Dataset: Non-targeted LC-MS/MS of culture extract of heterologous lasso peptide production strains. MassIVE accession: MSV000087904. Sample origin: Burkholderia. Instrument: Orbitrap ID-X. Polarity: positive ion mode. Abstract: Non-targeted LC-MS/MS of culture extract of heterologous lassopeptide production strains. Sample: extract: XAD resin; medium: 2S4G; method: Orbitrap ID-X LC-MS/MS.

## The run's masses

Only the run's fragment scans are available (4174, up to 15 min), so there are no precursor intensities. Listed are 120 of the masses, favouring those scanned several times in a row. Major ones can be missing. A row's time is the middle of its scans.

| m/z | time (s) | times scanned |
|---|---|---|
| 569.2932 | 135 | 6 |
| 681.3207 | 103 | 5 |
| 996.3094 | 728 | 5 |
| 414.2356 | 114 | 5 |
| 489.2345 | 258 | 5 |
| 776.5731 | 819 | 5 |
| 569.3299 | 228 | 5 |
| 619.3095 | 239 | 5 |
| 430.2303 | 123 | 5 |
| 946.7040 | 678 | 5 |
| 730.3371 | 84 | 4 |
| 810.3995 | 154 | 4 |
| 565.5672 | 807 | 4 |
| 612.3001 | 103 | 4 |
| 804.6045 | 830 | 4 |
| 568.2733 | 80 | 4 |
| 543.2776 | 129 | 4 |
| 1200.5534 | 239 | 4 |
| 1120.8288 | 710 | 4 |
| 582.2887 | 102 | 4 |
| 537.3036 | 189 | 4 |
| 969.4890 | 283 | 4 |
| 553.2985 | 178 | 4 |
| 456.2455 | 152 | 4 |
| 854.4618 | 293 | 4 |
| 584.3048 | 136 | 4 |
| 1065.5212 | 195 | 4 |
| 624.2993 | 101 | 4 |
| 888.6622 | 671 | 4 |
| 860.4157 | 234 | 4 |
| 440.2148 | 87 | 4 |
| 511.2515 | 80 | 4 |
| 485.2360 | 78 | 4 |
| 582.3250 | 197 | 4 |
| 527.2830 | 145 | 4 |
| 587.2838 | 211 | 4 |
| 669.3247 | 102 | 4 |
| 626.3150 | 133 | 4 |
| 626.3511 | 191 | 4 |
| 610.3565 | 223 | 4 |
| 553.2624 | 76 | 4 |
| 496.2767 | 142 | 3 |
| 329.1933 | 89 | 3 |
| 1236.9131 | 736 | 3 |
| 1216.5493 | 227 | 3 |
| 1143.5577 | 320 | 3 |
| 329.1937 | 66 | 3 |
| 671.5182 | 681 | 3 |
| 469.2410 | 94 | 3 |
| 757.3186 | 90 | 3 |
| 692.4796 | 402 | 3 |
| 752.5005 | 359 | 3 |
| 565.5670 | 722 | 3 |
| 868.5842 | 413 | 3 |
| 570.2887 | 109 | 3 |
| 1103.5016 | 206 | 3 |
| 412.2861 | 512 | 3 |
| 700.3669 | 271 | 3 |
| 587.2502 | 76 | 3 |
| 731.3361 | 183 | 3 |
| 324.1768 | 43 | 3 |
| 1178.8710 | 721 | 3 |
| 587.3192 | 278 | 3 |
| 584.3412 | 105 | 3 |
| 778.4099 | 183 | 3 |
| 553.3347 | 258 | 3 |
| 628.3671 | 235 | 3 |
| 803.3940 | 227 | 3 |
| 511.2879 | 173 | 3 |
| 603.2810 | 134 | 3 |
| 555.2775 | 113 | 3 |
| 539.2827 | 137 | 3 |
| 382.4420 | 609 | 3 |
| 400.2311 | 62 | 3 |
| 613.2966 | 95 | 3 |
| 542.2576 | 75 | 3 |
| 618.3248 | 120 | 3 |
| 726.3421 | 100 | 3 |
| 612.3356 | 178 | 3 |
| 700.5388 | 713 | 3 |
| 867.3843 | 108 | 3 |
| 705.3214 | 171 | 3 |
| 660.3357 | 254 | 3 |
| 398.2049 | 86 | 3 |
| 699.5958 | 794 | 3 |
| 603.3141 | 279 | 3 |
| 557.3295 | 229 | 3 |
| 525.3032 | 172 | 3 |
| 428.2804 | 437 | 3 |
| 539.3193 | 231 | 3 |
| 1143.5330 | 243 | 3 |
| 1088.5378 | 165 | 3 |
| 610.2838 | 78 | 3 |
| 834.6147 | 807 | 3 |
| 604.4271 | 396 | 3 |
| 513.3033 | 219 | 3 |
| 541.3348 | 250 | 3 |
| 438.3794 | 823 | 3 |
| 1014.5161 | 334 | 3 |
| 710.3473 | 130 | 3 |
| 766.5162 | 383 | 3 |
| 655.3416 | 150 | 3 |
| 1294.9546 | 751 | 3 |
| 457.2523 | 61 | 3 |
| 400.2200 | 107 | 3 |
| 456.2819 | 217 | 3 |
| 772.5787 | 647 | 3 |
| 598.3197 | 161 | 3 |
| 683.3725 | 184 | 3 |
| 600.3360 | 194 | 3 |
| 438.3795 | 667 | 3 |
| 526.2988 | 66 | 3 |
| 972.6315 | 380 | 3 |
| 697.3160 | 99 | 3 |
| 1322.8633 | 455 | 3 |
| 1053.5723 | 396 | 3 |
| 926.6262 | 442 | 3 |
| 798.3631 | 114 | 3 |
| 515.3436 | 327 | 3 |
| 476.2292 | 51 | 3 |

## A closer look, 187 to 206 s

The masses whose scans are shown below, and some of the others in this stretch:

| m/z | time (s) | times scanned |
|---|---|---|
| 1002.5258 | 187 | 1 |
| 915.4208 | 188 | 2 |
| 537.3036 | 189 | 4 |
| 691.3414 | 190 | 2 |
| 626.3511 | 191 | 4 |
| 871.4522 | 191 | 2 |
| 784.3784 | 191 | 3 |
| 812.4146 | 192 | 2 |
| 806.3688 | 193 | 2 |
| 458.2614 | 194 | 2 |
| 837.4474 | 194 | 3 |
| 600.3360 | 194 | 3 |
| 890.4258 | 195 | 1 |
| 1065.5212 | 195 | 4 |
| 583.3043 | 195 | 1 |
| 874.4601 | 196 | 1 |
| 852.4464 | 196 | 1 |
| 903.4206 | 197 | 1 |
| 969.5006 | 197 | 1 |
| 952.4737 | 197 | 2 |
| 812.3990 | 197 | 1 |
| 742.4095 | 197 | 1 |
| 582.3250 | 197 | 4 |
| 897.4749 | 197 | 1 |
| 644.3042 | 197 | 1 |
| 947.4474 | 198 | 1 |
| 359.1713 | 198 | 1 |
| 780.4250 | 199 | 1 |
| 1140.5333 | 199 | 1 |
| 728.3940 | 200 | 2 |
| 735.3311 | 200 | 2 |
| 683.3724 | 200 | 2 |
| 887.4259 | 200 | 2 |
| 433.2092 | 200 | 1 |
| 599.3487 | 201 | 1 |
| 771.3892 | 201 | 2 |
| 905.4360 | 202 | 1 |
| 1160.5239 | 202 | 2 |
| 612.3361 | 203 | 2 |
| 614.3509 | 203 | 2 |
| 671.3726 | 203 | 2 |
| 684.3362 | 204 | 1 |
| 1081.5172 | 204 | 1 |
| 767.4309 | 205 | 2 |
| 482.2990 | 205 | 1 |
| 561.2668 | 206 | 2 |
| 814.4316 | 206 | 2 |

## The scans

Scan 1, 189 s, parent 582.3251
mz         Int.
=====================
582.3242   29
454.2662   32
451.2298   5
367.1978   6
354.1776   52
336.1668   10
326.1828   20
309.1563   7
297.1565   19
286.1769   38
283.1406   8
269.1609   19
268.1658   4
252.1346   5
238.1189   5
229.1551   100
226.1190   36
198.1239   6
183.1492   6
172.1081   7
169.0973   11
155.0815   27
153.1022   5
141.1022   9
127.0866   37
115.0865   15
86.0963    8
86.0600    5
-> Likely formula C26H43N7O8 ([M+H]+, ion C26H44N7O8+). Class: Polypeptides.
Peaks: 582.3242 C26H44N7O8+ (precursor); 454.2662 C21H36N5O6+; 451.2298 C20H31N6O6+; 367.1978 C17H27N4O5+; 354.1776 C15H24N5O5+; 326.1828 C14H24N5O4+; 309.1563 C14H21N4O4+; 297.1565 C13H21N4O4+; 283.1406 C12H19N4O4+; 269.1609 C12H21N4O3+; 252.1346 C12H18N3O3+; 238.1189 C11H16N3O3+; 229.1551 C11H21N2O3+; 226.1190 C10H16N3O3+; 198.1239 C9H16N3O2+; 183.1492 C10H19N2O+; 172.1081 C7H14N3O2+; 169.0973 C8H13N2O2+; 153.1022 C8H13N2O+; 141.1022 C7H13N2O+; 115.0865 C5H11N2O+; 86.0963 C5H12N+; 86.0600 C4H8NO+

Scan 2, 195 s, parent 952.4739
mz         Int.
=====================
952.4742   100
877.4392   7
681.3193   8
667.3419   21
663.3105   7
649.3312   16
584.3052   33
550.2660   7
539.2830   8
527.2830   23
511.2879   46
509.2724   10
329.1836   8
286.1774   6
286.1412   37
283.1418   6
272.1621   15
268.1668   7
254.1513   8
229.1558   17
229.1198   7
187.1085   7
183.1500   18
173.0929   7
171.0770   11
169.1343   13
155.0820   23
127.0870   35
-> Losses from the precursor: C2H5NO2 to 877.4392. Small ions: 171.0770 C7H11N2O3+, 169.1343 C9H17N2O+.

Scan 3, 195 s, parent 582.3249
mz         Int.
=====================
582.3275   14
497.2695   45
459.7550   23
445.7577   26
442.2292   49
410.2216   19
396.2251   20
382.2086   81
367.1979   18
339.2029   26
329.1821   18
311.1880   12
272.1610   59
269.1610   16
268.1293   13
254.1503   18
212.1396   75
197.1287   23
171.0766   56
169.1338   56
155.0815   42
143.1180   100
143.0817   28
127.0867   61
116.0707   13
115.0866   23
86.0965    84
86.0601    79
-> Likely formula C26H43N7O8 ([M+H]+, ion C26H44N7O8+). Class: Polypeptides. A better scan would help confirm this.
Peaks: 582.3275 C26H44N7O8+ (precursor); 442.2292 C19H32N5O7+; 396.2251 C18H30N5O5+; 382.2086 C17H28N5O5+; 367.1979 C17H27N4O5+; 329.1821 C14H25N4O5+; 269.1610 C12H21N4O3+; 268.1293 C12H18N3O4+; 254.1503 C12H20N3O3+; 212.1396 C10H18N3O2+; 197.1287 C10H17N2O2+; 171.0766 C7H11N2O3+; 169.1338 C9H17N2O+; 143.1180 C7H15N2O+; 143.0817 C6H11N2O2+; 116.0707 C5H10NO2+; 115.0866 C5H11N2O+; 86.0965 C5H12N+; 86.0601 C4H8NO+

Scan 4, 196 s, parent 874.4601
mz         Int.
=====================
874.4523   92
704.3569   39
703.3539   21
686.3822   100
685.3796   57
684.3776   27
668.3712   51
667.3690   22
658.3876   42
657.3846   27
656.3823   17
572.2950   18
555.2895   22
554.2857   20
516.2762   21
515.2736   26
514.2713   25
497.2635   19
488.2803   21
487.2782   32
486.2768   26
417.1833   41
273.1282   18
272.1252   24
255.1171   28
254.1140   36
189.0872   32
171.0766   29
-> Small ions: 171.0766 C7H11N2O3+.

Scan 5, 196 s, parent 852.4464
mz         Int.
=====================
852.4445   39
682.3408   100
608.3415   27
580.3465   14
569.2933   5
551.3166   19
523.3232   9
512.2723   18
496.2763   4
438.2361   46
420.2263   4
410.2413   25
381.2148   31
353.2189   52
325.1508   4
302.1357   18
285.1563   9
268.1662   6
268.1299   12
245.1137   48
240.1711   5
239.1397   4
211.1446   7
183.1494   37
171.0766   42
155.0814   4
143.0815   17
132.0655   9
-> Likely formula C38H61N9O13 ([M+H]+, ion C38H62N9O13+).
Peaks: 852.4445 C38H62N9O13+ (precursor); 420.2263 C21H26N9O+; 268.1662 C13H22N3O3+; 240.1711 C12H22N3O2+; 239.1397 C12H19N2O3+; 211.1446 C11H19N2O2+; 183.1494 C10H19N2O+; 171.0766 C7H11N2O3+; 143.0815 C6H11N2O2+; 132.0655 C5H10NO3+

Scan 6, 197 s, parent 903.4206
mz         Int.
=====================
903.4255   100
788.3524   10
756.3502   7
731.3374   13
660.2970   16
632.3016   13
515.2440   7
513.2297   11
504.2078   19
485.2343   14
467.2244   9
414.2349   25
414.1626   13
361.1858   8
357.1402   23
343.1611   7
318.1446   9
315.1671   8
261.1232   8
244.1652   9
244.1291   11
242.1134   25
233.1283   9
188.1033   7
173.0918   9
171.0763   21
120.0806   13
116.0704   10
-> Small ions: 173.0918 C7H13N2O3+, 171.0763 C7H11N2O3+, 120.0806 C8H10N+, 116.0704 C5H10NO2+. Possible markers: 120.0806 (phenylalanine immonium).

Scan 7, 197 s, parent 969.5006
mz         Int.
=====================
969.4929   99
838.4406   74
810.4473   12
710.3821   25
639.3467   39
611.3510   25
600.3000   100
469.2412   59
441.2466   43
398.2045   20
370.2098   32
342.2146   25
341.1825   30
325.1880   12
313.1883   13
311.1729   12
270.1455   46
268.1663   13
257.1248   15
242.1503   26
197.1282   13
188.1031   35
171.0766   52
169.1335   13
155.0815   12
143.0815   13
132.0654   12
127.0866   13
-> Small ions: 171.0766 C7H11N2O3+, 169.1335 C9H17N2O+, 143.0815 C6H11N2O2+, 132.0654 C5H10NO3+.

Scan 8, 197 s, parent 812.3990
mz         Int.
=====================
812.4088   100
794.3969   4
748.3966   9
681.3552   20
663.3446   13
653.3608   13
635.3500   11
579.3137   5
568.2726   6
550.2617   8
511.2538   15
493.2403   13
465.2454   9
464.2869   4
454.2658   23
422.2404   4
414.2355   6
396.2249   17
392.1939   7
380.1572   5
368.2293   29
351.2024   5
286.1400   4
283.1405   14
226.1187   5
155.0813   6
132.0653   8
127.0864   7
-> Small ions: 132.0653 C5H10NO3+.

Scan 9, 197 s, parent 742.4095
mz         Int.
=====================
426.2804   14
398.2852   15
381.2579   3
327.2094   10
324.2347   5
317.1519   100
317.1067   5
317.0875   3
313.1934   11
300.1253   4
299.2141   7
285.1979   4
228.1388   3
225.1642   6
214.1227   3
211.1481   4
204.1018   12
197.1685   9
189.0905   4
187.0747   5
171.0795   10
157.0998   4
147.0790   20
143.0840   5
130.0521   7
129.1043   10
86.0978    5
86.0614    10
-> Best ion formula, uncertain: C32H56N9O11+. A better scan would help confirm this.
Peaks: 327.2094 C9H27N8O5+; 324.2347 C11H30N7O4+; 313.1934 C8H25N8O5+; 299.2141 C8H27N8O4+; 225.1642 C17H21+; 204.1018 C12H14NO2+; 187.0747 C12H11O2+; 147.0790 C8H9N3+•

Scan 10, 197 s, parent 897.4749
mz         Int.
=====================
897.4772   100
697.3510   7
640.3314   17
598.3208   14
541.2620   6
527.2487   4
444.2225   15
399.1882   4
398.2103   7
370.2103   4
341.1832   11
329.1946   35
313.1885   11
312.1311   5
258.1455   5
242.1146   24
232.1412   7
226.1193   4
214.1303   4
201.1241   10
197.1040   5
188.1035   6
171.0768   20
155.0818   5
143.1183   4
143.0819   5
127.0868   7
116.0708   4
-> Small ions: 171.0768 C7H11N2O3+, 143.1183 C7H15N2O+, 143.0819 C6H11N2O2+, 116.0708 C5H10NO2+.

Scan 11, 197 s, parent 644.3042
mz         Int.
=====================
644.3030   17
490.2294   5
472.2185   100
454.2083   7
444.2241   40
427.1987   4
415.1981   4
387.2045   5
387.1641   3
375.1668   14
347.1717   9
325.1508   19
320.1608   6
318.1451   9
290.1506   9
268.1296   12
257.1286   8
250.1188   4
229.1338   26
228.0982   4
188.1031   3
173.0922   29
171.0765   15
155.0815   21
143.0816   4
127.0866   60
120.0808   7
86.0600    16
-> Likely formula C30H41N7O9 ([M+H]+, ion C30H42N7O9+).
Peaks: 644.3030 C30H42N7O9+ (precursor); 490.2294 C23H32N5O7+; 472.2185 C23H30N5O6+; 290.1506 C15H20N3O3+; 257.1286 C15H17N2O2+; 229.1338 C14H17N2O+; 228.0982 C9H14N3O4+; 173.0922 C7H13N2O3+; 171.0765 C7H11N2O3+; 143.0816 C6H11N2O2+; 120.0808 C8H10N+; 86.0600 C4H8NO+

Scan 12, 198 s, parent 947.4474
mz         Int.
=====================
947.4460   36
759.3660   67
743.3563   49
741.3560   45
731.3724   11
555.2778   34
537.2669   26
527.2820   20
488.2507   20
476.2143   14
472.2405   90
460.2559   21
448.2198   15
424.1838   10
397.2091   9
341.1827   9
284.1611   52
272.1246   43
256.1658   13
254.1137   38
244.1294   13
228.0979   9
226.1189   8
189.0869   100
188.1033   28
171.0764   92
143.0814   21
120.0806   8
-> Tentatively CC(C)CC(NC(=O)CNC(=O)C1CC(O)CN1C(=O)C(NC(=O)CNC(=O)C1CC(O)CN1C(=O)C(Cc1ccccc1)NC(=O)CN)C(C)O)C(=O)N1CC(O)CC1C(=O)NCC(=O)O or a related isomer (C42H62N10O15, [M+H]+). Class: Carboxylic acids and derivatives.
Peaks: 947.4460 C42H63N10O15+ (precursor); 256.1658 C12H22N3O3+; 254.1137 C11H16N3O4+; 244.1294 C10H18N3O4+; 228.0979 C9H14N3O4+; 226.1189 C10H16N3O3+; 189.0869 C7H13N2O4+; 188.1033 C7H14N3O3+; 171.0764 C7H11N2O3+; 143.0814 C6H11N2O2+; 120.0806 C8H10N+

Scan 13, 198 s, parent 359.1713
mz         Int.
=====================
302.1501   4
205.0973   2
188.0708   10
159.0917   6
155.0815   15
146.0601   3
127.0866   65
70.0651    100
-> [M+H]+ of C18H22N4O4; probably NCC(=O)N1CCCC1C(=O)NC(Cc1c[nH]c2ccccc12)C(=O)O or a near isomer. Class: Carboxylic acids and derivatives.
Peaks: 302.1501 C16H20N3O3+ loss of C2H3NO; 188.0708 C11H10NO2+; 159.0917 C10H11N2+; 70.0651 C4H8N+

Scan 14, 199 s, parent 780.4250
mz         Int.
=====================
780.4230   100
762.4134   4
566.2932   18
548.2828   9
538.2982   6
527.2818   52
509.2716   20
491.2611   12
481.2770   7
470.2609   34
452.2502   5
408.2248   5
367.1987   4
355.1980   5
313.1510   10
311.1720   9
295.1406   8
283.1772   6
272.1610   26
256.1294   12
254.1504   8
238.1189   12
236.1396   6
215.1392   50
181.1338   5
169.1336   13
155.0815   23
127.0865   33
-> Likely formula C35H57N9O11 ([M+H]+, ion C35H58N9O11+).
Peaks: 780.4230 C35H58N9O11+ (precursor); 762.4134 C35H56N9O10+ loss of H2O; 566.2932 C25H40N7O8+; 283.1772 C13H23N4O3+; 256.1294 C11H18N3O4+; 254.1504 C12H20N3O3+; 238.1189 C11H16N3O3+; 236.1396 C12H18N3O2+; 215.1392 C10H19N2O3+; 181.1338 C10H17N2O+; 169.1336 C9H17N2O+
Chance of each structure for C35H57N9O11 [M+H]+: CC(C)C(NC(=O)C1CCCN1C(=O)CNC(=O)C(NC(=O)C1CCCN1C(=O)CNC(=O)C(NC(=O)C1CCCN1C(=O)CN)C(C)C)C(C)O)C(=O)O (in silico), p=21%; something else, p=79%

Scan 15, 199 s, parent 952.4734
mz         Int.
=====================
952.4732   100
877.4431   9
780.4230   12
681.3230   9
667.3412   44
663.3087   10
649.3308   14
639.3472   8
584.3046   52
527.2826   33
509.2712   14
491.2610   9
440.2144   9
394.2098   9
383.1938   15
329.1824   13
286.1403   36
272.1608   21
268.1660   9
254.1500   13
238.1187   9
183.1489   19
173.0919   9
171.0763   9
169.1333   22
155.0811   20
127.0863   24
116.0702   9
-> Losses from the precursor: C2H5NO2 to 877.4431. Small ions: 173.0919 C7H13N2O3+, 171.0763 C7H11N2O3+, 116.0702 C5H10NO2+.

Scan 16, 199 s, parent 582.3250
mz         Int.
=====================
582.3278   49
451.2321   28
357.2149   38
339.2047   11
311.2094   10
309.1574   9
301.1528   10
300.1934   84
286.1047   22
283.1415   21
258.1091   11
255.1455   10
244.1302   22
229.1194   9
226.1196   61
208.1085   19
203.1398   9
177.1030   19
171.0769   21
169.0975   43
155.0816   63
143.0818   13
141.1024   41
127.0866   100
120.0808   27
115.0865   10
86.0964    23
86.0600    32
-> Composition C26H44N7O8+; not identified further. This ion alone may not settle the call.
Peaks: 582.3278 C26H44N7O8+ (precursor); 300.1934 C15H22N7+; 255.1455 C11H19N4O3+; 226.1196 C10H16N3O3+; 208.1085 C10H14N3O2+; 203.1398 C9H19N2O3+; 177.1030 C10H13N2O+; 171.0769 C7H11N2O3+; 169.0975 C8H13N2O2+; 143.0818 C6H11N2O2+; 141.1024 C7H13N2O+; 120.0808 C8H10N+; 115.0865 C5H11N2O+; 86.0964 C5H12N+; 86.0600 C4H8NO+

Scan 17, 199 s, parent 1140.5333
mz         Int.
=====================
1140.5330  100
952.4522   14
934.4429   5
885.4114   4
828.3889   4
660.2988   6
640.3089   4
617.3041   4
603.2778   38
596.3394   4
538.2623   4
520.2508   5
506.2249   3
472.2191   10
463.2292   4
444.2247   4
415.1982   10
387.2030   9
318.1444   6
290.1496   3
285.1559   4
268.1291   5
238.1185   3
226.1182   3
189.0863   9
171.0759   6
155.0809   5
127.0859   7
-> Best ion formula, uncertain: C46H82N11O18S2+. This ion alone may not settle the call.
Peaks: 1140.5330 C46H82N11O18S2+ (precursor); 226.1182 C10H16N3O3+; 189.0863 C7H13N2O4+; 171.0759 C7H11N2O3+

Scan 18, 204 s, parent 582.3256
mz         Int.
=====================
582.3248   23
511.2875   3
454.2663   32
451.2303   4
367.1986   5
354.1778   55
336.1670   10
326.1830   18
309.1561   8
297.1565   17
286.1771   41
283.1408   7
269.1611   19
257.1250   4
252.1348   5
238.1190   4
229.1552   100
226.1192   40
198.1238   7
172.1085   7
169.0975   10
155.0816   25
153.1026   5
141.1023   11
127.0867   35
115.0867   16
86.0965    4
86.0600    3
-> Likely formula C26H43N7O8 ([M+H]+, ion C26H44N7O8+). Class: Polypeptides.
Peaks: 582.3248 C26H44N7O8+ (precursor); 454.2663 C21H36N5O6+; 451.2303 C20H31N6O6+; 367.1986 C17H27N4O5+; 354.1778 C15H24N5O5+; 326.1830 C14H24N5O4+; 309.1561 C14H21N4O4+; 297.1565 C13H21N4O4+; 283.1408 C12H19N4O4+; 269.1611 C12H21N4O3+; 252.1348 C12H18N3O3+; 238.1190 C11H16N3O3+; 229.1552 C11H21N2O3+; 226.1192 C10H16N3O3+; 198.1238 C9H16N3O2+; 172.1085 C7H14N3O2+; 169.0975 C8H13N2O2+; 153.1026 C8H13N2O+; 141.1023 C7H13N2O+; 115.0867 C5H11N2O+

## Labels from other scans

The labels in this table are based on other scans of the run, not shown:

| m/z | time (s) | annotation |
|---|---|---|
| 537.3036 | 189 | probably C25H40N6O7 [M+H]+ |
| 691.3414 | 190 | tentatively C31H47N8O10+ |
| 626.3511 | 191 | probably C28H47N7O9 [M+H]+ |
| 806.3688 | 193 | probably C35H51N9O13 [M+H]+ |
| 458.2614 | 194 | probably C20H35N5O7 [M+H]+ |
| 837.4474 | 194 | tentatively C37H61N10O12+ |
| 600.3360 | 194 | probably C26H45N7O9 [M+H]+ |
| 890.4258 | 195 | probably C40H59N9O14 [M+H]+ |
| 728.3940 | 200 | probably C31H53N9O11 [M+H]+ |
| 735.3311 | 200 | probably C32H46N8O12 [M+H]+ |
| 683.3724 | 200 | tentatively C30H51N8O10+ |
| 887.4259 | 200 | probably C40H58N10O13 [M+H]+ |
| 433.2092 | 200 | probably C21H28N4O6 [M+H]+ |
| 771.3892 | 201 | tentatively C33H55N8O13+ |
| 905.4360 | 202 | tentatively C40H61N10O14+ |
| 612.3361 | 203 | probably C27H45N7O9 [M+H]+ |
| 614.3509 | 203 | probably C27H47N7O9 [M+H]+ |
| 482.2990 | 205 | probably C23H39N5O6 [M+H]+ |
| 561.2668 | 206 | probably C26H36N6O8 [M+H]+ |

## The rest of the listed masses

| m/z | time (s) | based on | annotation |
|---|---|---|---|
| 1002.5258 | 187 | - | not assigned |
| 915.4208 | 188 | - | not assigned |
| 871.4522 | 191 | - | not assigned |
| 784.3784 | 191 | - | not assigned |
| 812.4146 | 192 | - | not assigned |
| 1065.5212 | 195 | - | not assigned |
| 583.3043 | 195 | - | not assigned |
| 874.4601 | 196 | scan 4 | not assigned |
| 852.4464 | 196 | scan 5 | probably C38H61N9O13 [M+H]+ |
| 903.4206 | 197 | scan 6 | not assigned |
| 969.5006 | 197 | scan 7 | not assigned |
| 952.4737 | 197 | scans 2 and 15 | not assigned |
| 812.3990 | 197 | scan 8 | not assigned |
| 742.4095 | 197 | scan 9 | tentatively C32H56N9O11+ |
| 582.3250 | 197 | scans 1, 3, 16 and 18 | probably C26H43N7O8 [M+H]+ |
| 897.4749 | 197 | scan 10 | not assigned |
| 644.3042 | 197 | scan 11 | probably C30H41N7O9 [M+H]+ |
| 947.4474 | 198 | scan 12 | tentatively CC(C)CC(NC(=O)CNC(=O)C1CC(O)CN1C(=O)C(NC(=O)CNC(=O)C1CC(O)CN1C(=O)C(Cc1ccccc1)NC(=O)CN)C(C)O)C(=O)N1CC(O)CC1C(=O)NCC(=O)O or an isomer, C42H62N10O15 [M+H]+ |
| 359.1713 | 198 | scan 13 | likely NCC(=O)N1CCCC1C(=O)NC(Cc1c[nH]c2ccccc12)C(=O)O or an isomer, C18H22N4O4 [M+H]+ |
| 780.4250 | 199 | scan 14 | probably C35H57N9O11 [M+H]+ |
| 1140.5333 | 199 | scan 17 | tentatively C46H82N11O18S2+ |
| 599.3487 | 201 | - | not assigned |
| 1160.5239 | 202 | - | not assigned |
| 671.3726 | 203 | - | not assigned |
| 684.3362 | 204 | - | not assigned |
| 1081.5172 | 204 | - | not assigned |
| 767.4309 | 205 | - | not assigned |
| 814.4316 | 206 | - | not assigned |